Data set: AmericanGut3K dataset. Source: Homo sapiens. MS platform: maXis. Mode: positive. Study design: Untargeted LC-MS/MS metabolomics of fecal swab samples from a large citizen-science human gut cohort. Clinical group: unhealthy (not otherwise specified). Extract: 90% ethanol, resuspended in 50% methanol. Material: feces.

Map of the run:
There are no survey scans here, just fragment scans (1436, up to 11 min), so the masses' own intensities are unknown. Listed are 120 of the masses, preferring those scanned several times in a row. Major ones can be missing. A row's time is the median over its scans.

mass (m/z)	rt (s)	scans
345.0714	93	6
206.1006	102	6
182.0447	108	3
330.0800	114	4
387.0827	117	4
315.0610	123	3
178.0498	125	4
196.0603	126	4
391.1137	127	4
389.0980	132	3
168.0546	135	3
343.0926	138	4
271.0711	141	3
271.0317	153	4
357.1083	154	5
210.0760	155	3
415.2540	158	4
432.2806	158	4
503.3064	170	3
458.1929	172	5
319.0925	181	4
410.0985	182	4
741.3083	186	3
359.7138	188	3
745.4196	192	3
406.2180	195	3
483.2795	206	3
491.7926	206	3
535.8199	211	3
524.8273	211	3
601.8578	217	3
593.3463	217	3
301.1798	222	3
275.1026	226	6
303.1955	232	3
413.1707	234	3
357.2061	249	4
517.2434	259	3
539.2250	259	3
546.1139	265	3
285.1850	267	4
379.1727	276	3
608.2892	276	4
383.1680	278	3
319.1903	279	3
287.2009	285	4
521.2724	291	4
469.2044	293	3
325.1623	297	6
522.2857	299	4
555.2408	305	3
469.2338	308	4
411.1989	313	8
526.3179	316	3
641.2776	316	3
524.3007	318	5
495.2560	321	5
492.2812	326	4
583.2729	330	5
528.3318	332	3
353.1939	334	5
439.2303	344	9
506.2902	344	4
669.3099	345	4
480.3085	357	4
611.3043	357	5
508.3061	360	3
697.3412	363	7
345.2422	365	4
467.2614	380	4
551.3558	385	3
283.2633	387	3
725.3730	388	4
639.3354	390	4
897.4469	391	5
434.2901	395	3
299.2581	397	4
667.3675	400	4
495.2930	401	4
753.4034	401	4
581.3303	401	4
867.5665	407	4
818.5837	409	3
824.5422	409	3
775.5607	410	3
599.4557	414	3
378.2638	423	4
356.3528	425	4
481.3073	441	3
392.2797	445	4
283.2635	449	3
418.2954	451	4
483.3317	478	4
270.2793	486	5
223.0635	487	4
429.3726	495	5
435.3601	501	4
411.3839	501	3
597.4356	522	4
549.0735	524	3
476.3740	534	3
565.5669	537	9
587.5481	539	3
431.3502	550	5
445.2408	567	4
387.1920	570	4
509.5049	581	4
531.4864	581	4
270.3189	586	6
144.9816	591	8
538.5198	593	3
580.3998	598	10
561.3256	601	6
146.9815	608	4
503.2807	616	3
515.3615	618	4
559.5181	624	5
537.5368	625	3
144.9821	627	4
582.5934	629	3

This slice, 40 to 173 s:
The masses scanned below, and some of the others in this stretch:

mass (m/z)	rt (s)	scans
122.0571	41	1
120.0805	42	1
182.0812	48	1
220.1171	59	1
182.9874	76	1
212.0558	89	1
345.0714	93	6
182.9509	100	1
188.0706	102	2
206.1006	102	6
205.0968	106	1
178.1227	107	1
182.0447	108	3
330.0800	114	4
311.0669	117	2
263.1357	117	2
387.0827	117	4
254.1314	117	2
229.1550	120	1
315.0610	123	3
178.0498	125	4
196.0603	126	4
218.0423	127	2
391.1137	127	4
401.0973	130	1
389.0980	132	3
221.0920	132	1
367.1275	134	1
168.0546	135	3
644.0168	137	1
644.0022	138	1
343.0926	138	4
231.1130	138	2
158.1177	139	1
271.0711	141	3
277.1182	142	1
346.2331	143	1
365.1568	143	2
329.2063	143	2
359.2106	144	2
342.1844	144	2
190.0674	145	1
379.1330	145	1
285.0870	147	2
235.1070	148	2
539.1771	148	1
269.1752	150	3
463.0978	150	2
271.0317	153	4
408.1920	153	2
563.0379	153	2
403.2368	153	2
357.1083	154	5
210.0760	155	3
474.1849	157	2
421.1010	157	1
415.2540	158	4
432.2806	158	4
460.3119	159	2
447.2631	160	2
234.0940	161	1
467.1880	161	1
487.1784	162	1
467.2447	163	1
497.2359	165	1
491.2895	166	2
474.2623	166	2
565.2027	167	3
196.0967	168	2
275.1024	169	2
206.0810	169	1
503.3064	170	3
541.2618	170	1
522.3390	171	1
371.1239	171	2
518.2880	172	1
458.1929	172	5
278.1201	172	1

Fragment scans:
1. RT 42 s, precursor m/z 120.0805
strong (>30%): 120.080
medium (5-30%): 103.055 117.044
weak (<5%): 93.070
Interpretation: Tentative composition C8H10N+.
Fragment ions:
- m/z 120.080 precursor
- m/z 103.055 C8H7+ (loss of NH3)
- m/z 93.070 C7H9+ (loss of HCN)

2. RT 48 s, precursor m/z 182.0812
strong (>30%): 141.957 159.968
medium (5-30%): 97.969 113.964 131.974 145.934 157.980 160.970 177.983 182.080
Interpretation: Tentative composition C9H12NO3+. Some main peaks are unassigned, so the spectrum may be mixed.

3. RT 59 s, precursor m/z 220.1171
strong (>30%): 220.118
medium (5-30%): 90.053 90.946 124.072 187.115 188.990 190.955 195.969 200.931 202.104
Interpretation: Composition C9H18NO5+; not identified further. A better scan would help confirm this.

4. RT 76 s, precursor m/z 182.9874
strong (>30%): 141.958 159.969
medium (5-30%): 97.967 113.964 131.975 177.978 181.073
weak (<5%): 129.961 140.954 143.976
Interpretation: Likely inorganic or metal-containing ion.

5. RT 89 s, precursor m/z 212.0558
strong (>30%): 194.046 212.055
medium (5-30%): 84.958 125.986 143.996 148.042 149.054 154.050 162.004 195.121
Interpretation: Tentative composition C9H10NO5+.

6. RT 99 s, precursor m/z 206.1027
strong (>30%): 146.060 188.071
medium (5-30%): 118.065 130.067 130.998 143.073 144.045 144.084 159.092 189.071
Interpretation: Tentative composition C8H16NO5+. Another ion of the same compound would help confirm this. Some main peaks are unassigned, so the spectrum may be mixed.

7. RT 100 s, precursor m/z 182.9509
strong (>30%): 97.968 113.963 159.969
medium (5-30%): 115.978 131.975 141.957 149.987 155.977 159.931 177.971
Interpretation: Likely inorganic or metal-containing ion.

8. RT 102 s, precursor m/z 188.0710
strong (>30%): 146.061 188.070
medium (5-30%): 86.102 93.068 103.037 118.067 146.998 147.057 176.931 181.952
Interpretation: Composition C11H10NO2+; not identified further.

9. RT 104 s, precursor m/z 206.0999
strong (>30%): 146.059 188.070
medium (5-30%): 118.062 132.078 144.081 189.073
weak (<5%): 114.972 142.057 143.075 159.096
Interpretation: [M+H]+ of C11H12N2O2; best candidate, uncertain: Tryptophan, NC(Cc1c[nH]c2ccccc12)C(=O)O. What was isolated is the M+1 isotope of that ion.

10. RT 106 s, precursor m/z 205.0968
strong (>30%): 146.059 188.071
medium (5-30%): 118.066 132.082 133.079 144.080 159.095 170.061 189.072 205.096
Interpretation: Likely Tryptophan, NC(Cc1c[nH]c2ccccc12)C(=O)O (C11H12N2O2, [M+H]+). Likely class: Indoles and derivatives. A better scan would help confirm this.
Possible structures for C11H12N2O2 [M+H]+ (probability):
- 0.87 Tryptophan, NC(Cc1c[nH]c2ccccc12)C(=O)O
- 0.13 other
Fragment ions:
- m/z 205.096 precursor
- m/z 188.071 C11H10NO2+ (loss of NH3)
- m/z 146.059 C9H8NO+ (loss of C2H5NO)
- m/z 144.080 C10H10N+ (loss of CH3NO2)
- m/z 118.066 C8H8N+ (loss of C3H5NO2)

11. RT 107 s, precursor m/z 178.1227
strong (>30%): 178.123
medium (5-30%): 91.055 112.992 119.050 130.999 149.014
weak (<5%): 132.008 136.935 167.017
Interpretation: Composition C11H16NO+; not identified further.

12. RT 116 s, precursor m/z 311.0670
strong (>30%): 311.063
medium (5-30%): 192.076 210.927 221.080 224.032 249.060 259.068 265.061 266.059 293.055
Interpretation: Precursor loses H2O to 293.055, CH2O2 to 265.061. No formula scored well. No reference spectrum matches.

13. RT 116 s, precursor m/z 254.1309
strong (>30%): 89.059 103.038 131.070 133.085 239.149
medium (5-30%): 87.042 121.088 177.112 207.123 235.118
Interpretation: No formula scored well. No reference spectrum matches.

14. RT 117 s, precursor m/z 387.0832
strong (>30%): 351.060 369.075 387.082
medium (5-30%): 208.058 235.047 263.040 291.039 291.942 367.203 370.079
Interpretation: Tentative composition C18H15N2O8+. A better scan would help confirm this.

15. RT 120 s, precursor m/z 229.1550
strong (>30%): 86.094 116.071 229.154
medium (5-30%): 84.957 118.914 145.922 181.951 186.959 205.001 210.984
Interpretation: Ion C11H21N2O3+, likely [M+H]+ of C11H20N2O3; structure open. A better scan would help confirm this.
Possible structures for C11H20N2O3 [M+H]+ (probability):
- 0.32 Leucylproline, CC(C)CC(N)C(=O)N1CCCC1C(=O)O
- 0.13 H-Ile-Pro-OH, CCC(C)C(N)C(=O)N1CCCC1C(=O)O
- 0.55 other
Fragment ions:
- m/z 229.154 precursor
- m/z 116.071 C5H10NO2+

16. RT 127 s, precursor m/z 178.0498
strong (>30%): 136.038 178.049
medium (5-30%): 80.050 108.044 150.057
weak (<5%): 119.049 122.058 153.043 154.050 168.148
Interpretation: Composition C9H8NO3+; not identified further. A better scan would help confirm this.

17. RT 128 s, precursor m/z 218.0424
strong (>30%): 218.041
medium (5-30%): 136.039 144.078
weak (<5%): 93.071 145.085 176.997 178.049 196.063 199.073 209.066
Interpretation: Composition C9H9NNaO4+; not identified further. Another ion of the same compound would help confirm this.

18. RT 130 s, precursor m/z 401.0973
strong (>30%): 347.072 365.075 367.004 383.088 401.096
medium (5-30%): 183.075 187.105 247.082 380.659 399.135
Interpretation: Tentative composition C19H17N2O8+. A better scan would help confirm this.

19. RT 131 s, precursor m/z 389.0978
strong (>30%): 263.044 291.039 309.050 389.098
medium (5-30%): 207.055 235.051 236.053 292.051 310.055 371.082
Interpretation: Ion C18H17N2O8+, likely [M+H]+ of C18H16N2O8; structure open.
Fragment ions:
- m/z 389.098 precursor
- m/z 309.050 C16H9N2O5+
- m/z 207.055 C13H7N2O+

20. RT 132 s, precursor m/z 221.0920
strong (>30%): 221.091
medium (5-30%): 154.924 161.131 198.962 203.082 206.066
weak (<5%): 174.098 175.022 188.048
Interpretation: Ion C11H13N2O3+, likely [M+H]+ of C11H12N2O3; structure open.

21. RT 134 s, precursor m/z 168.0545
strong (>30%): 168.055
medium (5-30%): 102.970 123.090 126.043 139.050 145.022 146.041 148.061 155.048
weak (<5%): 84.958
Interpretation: Precursor loses C2H2O to 126.043. No formula scored well. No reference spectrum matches.

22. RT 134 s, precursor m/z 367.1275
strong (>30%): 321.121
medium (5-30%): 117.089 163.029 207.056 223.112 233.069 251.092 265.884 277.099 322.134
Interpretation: Tentative composition C20H19N2O5+. A better scan would help confirm this.
Fragment ions:
- m/z 321.121 C19H17N2O3+ (loss of CH2O2)
- m/z 251.092 C13H15O5+
- m/z 233.069 C12H11NO4+•
- m/z 223.112 C16H15O+
- m/z 207.056 C13H7N2O+

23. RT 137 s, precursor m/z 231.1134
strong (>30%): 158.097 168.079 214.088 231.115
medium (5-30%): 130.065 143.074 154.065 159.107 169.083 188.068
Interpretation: Likely Tetrahydroharman-3-carboxylic acid, CC1NC(C(=O)O)Cc2c1[nH]c1ccccc21 (C13H14N2O2, [M+H]+). Likely class: Harmala alkaloids.
Possible structures for C13H14N2O2 [M+H]+ (probability):
- 0.82 Tetrahydroharman-3-carboxylic acid, CC1NC(C(=O)O)Cc2c1[nH]c1ccccc21
- 0.18 other
Fragment ions:
- m/z 158.097 C11H12N+ (loss of C2H3NO2)
- m/z 154.065 C11H8N+ (loss of C2H7NO2)
- m/z 130.065 C9H8N+ indolylmethyl (quinolinium)

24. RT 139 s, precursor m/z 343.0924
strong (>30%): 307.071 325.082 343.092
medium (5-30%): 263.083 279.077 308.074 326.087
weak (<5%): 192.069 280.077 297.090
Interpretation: Ion C17H15N2O6+, likely [M+H]+ of C17H14N2O6; structure open.
Fragment ions:
- m/z 343.092 precursor
- m/z 325.082 C17H13N2O5+ (loss of H2O)
- m/z 307.071 C17H11N2O4+ (loss of 2 H2O)
- m/z 279.077 C16H11N2O3+ (loss of CH2O2 + H2O)

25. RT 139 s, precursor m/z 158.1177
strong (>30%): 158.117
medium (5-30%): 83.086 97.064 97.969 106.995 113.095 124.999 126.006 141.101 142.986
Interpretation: Ion C8H16NO2+, likely [M+H]+ of C8H15NO2; structure open.

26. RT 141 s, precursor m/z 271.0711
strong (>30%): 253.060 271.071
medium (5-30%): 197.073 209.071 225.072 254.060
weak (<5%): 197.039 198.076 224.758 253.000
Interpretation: Precursor loses H2O to 253.060. Ranked ion formulas (unconfirmed): C14H11N2O4+, score 0.91. Top candidate: [M+H]+ of C14H10N2O4. Assuming C14H11N2O4+: peaks explained: 253.060 C14H9N2O3+, 209.071 C13H9N2O+. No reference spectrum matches.

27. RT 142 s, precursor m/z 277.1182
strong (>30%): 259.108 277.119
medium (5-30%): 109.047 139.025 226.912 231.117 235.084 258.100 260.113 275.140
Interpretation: Ion C14H17N2O4+, likely [M+H]+ of C14H16N2O4; structure open.
Fragment ions:
- m/z 277.119 precursor
- m/z 259.108 C14H15N2O3+ (loss of H2O)
- m/z 258.100 C14H14N2O3+•
- m/z 235.084 C12H13NO4+•

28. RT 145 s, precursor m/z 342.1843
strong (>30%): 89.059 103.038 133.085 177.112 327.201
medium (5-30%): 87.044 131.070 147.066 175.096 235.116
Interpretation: Probably not a sample metabolite as such: magnesium adduct ion, MgC18H28N3S+.

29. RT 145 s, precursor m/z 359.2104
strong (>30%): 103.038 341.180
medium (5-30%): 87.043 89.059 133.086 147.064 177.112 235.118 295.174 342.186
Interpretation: Probably not a sample metabolite as such: magnesium adduct ion, MgC17H35O4S+.

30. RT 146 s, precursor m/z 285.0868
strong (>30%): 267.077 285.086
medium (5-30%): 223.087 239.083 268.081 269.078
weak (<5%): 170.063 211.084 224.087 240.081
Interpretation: Ion C15H13N2O4+, likely [M+H]+ of C15H12N2O4; structure open. A better scan would help confirm this.
Fragment ions:
- m/z 285.086 precursor
- m/z 267.077 C15H11N2O3+ (loss of H2O)
- m/z 223.087 C14H11N2O+ (loss of CH2O3)

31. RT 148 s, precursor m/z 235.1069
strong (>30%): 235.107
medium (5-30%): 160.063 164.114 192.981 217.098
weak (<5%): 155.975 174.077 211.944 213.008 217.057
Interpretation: Tentative composition C12H15N2O3+. A better scan would help confirm this.

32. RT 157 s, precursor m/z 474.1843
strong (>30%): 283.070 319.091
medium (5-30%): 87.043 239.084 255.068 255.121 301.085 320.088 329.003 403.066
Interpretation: Fragments with one fitting formula: 87.043 C4H7O2+. No formula scored well. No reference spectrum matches.

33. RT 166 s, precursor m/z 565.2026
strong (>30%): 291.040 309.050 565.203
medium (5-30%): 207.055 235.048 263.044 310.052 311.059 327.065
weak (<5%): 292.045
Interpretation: Ranked ion formulas (unconfirmed): C26H33N2O12+, score 0.52. Top candidate: [M+H]+ of C26H32N2O12. Assuming C26H33N2O12+: assigned ions: 327.065 C9H15N2O11+, 311.059 C10H15O11+, 309.050 C16H9N2O5+, 207.055 C13H7N2O+. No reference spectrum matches.

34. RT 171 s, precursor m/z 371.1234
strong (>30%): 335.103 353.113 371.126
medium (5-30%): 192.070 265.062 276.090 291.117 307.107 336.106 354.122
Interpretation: Precursor loses H2O to 353.113, 2 H2O to 335.103, CH2O2 + H2O to 307.107. No formula scored well. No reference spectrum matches.

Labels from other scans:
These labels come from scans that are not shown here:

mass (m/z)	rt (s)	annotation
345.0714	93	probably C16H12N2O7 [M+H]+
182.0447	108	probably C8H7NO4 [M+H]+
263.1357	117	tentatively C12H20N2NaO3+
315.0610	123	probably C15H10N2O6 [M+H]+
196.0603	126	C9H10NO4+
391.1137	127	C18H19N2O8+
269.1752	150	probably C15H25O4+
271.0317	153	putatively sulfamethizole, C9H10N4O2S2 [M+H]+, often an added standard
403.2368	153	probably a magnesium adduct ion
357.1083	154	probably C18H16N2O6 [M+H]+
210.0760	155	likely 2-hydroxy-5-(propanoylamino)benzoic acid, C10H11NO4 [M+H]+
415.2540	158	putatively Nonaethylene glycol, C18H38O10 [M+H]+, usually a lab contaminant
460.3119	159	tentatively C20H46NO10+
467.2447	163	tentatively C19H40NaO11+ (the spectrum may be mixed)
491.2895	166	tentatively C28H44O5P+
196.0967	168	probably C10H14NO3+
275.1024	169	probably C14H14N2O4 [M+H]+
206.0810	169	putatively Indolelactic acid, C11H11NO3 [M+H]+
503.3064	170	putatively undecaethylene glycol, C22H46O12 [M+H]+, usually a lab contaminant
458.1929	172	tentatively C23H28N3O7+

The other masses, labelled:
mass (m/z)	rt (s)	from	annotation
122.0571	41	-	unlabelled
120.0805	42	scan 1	tentatively C8H10N+
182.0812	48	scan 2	tentatively C9H12NO3+ (the spectrum may be mixed)
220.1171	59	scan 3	probably C9H18NO5+
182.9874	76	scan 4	probably an inorganic or metal-containing ion
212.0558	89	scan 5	tentatively C9H10NO5+
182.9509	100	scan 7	probably an inorganic or metal-containing ion
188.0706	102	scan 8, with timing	probably [M+H-NH3]+ of the molecule that gives 205.0968 (likely Tryptophan)
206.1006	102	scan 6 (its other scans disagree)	tentatively C8H16NO5+ (the spectrum may be mixed)
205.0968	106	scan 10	likely Tryptophan, C11H12N2O2 [M+H]+
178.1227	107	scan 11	probably C11H16NO+
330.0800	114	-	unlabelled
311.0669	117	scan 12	unlabelled
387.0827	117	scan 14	tentatively C18H15N2O8+
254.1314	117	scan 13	unlabelled
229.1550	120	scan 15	probably C11H20N2O3 [M+H]+
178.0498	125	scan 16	probably C9H8NO3+
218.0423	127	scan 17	probably C9H9NNaO4+
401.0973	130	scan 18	tentatively C19H17N2O8+
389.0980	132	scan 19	probably C18H16N2O8 [M+H]+
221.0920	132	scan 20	probably C11H12N2O3 [M+H]+
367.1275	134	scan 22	tentatively C20H19N2O5+
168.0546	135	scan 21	unlabelled
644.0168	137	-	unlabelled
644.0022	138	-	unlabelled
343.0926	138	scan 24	probably C17H14N2O6 [M+H]+
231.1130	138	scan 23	likely Tetrahydroharman-3-carboxylic acid, C13H14N2O2 [M+H]+
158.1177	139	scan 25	probably C8H15NO2 [M+H]+
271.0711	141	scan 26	unlabelled
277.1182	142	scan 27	probably C14H16N2O4 [M+H]+
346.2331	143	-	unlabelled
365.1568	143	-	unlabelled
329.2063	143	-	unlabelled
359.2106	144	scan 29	probably a magnesium adduct ion
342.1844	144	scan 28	probably a magnesium adduct ion
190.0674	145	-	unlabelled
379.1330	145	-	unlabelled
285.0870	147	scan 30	probably C15H12N2O4 [M+H]+
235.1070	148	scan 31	tentatively C12H15N2O3+
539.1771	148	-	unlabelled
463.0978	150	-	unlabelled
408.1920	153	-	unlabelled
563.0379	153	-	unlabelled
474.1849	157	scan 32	unlabelled
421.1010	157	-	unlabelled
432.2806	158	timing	probably [M+NH4]+ of the molecule that gives 415.2540 (putatively Nonaethylene glycol), usually a lab contaminant
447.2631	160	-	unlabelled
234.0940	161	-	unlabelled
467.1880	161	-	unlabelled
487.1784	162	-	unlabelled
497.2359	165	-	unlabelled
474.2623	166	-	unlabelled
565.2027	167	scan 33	unlabelled
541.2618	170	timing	probably [M+K]+ of the molecule that gives 503.3064 (putatively undecaethylene glycol), usually a lab contaminant
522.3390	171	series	probably an ethoxylated polymer, one of a series with steps of C2H4O
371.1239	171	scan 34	unlabelled
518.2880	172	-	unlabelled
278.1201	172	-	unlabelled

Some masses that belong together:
- At 106 s, 2 masses probably come from one molecule, likely Tryptophan (C11H12N2O2): 205.0968 [M+H]+ and 188.0706 [M+H-NH3]+.
- At 158 s, 2 masses probably come from one molecule, putatively Nonaethylene glycol (C18H38O10), usually a lab contaminant: 415.2540 [M+H]+ and 432.2806 [M+NH4]+.
- At 170 s, 2 masses probably come from one molecule, putatively undecaethylene glycol (C22H46O12), usually a lab contaminant: 503.3064 [M+H]+ and 541.2618 [M+K]+.